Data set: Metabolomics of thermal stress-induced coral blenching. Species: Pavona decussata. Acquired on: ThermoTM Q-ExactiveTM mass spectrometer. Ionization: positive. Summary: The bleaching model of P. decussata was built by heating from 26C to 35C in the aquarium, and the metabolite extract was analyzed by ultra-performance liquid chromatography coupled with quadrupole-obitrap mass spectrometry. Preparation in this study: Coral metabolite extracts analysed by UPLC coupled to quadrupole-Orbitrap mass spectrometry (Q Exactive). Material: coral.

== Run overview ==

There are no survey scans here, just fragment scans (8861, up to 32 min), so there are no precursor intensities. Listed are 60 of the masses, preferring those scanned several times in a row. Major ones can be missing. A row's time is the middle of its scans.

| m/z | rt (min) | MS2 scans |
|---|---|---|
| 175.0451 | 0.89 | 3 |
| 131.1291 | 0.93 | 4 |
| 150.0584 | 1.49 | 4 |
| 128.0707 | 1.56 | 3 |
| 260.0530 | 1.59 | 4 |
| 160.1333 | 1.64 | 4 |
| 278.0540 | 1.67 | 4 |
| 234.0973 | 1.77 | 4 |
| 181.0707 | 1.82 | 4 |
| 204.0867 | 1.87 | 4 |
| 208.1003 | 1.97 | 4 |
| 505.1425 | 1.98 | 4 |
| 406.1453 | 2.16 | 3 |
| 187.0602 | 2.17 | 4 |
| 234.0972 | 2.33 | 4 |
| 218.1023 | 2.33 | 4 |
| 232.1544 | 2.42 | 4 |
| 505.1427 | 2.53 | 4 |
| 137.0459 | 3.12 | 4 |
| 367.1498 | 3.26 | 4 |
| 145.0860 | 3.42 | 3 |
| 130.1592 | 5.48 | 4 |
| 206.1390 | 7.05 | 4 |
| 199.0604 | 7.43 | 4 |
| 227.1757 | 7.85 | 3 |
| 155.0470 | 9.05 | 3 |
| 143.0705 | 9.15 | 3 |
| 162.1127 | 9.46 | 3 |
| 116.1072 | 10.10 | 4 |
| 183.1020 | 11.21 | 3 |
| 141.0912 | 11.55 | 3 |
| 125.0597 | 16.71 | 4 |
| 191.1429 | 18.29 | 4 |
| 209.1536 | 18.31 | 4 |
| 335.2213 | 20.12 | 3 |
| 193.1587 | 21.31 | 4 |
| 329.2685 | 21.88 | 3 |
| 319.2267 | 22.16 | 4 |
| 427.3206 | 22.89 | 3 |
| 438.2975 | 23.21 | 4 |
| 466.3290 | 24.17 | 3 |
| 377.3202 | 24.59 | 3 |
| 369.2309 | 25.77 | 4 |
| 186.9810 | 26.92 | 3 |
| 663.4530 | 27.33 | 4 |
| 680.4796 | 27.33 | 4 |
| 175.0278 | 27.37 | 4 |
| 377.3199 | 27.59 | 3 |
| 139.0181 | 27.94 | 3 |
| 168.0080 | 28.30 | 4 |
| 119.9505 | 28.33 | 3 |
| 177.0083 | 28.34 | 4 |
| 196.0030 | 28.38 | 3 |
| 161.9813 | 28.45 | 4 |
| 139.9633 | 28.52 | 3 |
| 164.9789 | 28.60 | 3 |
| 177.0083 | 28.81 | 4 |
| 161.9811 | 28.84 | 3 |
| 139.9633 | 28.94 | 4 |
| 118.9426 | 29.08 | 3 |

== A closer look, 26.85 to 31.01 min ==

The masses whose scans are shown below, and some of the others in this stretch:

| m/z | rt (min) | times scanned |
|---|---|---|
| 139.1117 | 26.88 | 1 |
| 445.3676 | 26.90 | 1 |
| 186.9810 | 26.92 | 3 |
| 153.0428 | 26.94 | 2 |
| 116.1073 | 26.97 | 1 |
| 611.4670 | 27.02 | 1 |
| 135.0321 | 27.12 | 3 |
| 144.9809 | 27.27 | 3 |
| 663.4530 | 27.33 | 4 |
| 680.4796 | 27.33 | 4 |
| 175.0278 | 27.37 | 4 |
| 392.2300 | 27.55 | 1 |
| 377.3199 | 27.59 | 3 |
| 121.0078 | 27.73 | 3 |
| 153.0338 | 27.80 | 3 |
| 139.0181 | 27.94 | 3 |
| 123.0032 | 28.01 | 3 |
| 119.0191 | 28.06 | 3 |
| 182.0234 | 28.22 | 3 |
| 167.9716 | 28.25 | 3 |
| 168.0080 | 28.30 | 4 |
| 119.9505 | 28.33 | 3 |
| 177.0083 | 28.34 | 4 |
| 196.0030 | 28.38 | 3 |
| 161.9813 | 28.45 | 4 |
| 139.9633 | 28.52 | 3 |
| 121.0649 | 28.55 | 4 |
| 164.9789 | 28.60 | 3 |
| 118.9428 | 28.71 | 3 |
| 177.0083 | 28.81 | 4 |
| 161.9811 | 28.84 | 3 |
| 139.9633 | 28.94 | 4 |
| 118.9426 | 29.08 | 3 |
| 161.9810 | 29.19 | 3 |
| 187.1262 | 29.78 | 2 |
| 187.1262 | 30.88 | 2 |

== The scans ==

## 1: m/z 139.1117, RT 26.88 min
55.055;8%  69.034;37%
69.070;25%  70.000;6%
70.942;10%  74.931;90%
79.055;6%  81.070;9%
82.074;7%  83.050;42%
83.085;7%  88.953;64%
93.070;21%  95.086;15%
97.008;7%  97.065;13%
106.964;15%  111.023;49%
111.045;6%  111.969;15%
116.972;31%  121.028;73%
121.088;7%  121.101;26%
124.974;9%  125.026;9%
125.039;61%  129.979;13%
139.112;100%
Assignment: Best ion formula, uncertain: C9H15O+. Some main peaks are unassigned, so the spectrum may be mixed.

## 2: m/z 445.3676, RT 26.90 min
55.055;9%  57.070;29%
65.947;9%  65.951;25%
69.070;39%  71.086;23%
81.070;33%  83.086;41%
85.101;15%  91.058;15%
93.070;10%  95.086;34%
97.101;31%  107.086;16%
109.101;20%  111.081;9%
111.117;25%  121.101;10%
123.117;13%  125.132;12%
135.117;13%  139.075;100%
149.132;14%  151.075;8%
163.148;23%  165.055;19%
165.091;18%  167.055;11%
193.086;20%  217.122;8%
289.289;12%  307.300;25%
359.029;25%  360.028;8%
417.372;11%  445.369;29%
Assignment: The ion is C29H49O3+. Confidence 0.98.
Assigned peaks:
55.055 = C4H7+
57.070 = C4H9+
69.070 = C5H9+
71.086 = C5H11+
81.070 = C6H9+
83.086 = C6H11+
85.101 = C6H13+
93.070 = C7H9+
95.086 = C7H11+
97.101 = C7H13+
107.086 = C8H11+
109.101 = C8H13+
111.081 = C7H11O+
111.117 = C8H15+
121.101 = C9H13+
123.117 = C9H15+
125.132 = C9H17+
135.117 = C10H15+
139.075 = C8H11O2+
149.132 = C11H17+
151.075 = C9H11O2+
163.148 = C12H19+
165.055 = C9H9O3+
165.091 = C10H13O2+
193.086 = C11H13O3+
217.122 = C14H17O2+
289.289 = C21H37+
307.300 = C21H39O+
417.372 = C28H49O2+ (loss of CO)
445.369 = C29H49O3+ (precursor)

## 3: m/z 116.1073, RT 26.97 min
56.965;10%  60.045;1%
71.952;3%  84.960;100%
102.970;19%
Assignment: The ion is C6H14NO+. Some main peaks are unassigned, so the spectrum may be mixed.

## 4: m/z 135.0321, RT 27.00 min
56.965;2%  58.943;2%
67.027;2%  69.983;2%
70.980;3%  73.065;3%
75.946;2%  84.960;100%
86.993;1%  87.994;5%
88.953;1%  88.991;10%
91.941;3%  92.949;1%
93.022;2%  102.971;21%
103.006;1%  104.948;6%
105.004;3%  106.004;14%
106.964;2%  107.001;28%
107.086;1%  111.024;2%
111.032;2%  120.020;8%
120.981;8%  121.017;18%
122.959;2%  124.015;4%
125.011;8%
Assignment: Likely magnesium adduct ion: MgC3H11O2S+. Confidence 0.85.

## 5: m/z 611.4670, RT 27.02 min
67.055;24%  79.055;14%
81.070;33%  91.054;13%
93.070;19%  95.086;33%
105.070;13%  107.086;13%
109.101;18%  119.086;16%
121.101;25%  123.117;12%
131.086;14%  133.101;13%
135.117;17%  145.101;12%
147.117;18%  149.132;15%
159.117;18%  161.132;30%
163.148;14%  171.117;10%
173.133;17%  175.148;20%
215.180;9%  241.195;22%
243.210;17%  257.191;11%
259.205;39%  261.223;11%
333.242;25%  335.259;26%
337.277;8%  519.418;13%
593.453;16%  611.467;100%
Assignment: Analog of DG 36:6; mass difference -2.0157, -H2. Likely C39H62O5, observed as [M+H]+. Treat the relationship as a lead only.
Assigned peaks:
67.055 = C5H7+
79.055 = C6H7+
81.070 = C6H9+
91.054 = C7H7+
93.070 = C7H9+
95.086 = C7H11+
105.070 = C8H9+
107.086 = C8H11+
109.101 = C8H13+
119.086 = C9H11+
121.101 = C9H13+
123.117 = C9H15+
131.086 = C10H11+
133.101 = C10H13+
135.117 = C10H15+
145.101 = C11H13+
147.117 = C11H15+
149.132 = C11H17+
159.117 = C12H15+
161.132 = C12H17+
163.148 = C12H19+
171.117 = C13H15+
173.133 = C13H17+
175.148 = C13H19+
215.180 = C16H23+
257.191 = C18H25O+
259.205 = C18H27O+
261.223 = C18H29O+
333.242 = C21H33O3+
335.259 = C21H35O3+
611.467 = C39H63O5+ (precursor)

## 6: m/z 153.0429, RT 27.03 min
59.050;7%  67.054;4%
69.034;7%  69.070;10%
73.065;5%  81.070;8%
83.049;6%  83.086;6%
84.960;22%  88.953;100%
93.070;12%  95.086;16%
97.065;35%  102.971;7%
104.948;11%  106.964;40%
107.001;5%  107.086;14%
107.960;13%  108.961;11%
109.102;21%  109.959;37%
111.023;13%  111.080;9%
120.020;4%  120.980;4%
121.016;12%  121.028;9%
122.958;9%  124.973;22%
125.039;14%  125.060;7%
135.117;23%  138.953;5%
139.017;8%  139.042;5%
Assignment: Mass differences fit CH4O to 121.016. Small ions: 83.049 C5H7O+, 73.065 C4H9O+, 59.050 C3H7O+.

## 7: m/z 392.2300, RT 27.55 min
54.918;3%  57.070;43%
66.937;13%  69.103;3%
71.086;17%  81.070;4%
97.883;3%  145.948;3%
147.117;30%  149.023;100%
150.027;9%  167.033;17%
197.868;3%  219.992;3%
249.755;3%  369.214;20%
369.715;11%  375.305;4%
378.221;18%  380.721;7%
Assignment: Small ions: 147.117 C11H15+, 71.086 C5H11+, 57.070 C4H9+.

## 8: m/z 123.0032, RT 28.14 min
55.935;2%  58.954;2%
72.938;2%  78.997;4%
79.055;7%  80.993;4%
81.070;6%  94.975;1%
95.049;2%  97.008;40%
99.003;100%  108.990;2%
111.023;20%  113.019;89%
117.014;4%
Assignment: No annotation.

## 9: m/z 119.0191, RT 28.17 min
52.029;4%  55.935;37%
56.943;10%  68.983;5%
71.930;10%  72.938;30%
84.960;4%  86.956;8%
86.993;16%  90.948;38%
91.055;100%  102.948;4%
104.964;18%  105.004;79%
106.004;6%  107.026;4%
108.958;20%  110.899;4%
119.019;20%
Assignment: Likely magnesium adduct ion: MgC2H7O4+. Confidence 0.87.

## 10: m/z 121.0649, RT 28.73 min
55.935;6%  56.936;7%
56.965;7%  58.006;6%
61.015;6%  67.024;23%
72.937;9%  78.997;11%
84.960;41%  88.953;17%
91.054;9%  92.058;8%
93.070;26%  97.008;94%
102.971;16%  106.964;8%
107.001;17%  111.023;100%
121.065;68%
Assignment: Best ion formula, uncertain: C8H9O+. This spectrum alone may not be enough to confirm it. Some main peaks are unassigned, so the spectrum may be mixed.

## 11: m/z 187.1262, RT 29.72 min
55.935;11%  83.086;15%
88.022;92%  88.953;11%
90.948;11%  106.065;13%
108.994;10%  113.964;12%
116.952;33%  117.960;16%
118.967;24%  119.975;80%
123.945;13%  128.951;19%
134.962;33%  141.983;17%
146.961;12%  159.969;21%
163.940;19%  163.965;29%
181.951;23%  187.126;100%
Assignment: Likely inorganic or metal-containing ion. Confidence 0.80.

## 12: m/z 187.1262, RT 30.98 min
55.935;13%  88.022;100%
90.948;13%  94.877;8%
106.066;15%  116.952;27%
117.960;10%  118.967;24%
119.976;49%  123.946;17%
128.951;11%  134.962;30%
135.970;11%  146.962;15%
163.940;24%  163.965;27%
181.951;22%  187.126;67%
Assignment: Likely inorganic or metal-containing ion. Confidence 0.80.

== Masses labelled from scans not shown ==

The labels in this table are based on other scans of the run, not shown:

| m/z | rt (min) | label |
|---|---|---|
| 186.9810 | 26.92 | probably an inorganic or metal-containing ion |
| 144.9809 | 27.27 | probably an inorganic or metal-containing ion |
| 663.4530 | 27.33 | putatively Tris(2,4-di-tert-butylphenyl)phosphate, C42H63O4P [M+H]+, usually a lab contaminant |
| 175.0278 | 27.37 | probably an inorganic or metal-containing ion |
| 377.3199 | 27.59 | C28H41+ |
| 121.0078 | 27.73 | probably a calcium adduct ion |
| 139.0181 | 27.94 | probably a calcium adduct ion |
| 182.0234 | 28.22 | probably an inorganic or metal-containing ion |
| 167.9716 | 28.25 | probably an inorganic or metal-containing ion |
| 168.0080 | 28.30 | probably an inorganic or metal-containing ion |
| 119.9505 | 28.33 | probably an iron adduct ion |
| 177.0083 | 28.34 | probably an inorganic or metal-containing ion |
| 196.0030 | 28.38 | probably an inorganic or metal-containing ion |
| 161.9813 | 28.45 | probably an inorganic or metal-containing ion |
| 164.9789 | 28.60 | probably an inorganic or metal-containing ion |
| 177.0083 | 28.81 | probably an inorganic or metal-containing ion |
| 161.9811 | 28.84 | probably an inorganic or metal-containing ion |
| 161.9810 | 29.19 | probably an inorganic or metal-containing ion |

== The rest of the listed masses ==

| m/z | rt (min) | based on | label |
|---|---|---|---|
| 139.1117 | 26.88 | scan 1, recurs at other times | tentatively C9H15O+ (the spectrum may be mixed) (perhaps background, or a peak's tail) |
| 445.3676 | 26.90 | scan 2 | C29H49O3+ |
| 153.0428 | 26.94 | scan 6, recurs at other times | unassigned (perhaps background, or a peak's tail) |
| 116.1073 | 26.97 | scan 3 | probably C6H14NO+ (the spectrum may be mixed) |
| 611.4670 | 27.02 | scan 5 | probably C39H62O5 [M+H]+ |
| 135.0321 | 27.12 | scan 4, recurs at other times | probably a magnesium adduct ion (perhaps background, or a peak's tail) |
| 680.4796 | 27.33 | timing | probably [M+NH4]+ of the molecule that gives 663.4530 (putatively Tris(2,4-di-tert-butylphenyl)phosphate), usually a lab contaminant |
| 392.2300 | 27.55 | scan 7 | unassigned |
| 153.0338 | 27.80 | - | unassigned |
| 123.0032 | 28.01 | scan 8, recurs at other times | unassigned (perhaps background, or a peak's tail) |
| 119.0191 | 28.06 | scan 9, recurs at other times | probably a magnesium adduct ion (perhaps background, or a peak's tail) |
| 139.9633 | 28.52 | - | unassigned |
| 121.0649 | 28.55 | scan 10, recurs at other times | tentatively C8H9O+ (the spectrum may be mixed) (perhaps background, or a peak's tail) |
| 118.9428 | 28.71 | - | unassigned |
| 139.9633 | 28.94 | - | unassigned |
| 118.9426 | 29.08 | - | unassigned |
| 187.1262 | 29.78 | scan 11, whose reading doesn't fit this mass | unassigned |
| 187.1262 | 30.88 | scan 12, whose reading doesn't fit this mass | unassigned |

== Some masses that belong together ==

- At 27.33 min, 2 masses probably come from one molecule, putatively Tris(2,4-di-tert-butylphenyl)phosphate (C42H63O4P), usually a lab contaminant: 663.4530 [M+H]+ and 680.4796 [M+NH4]+.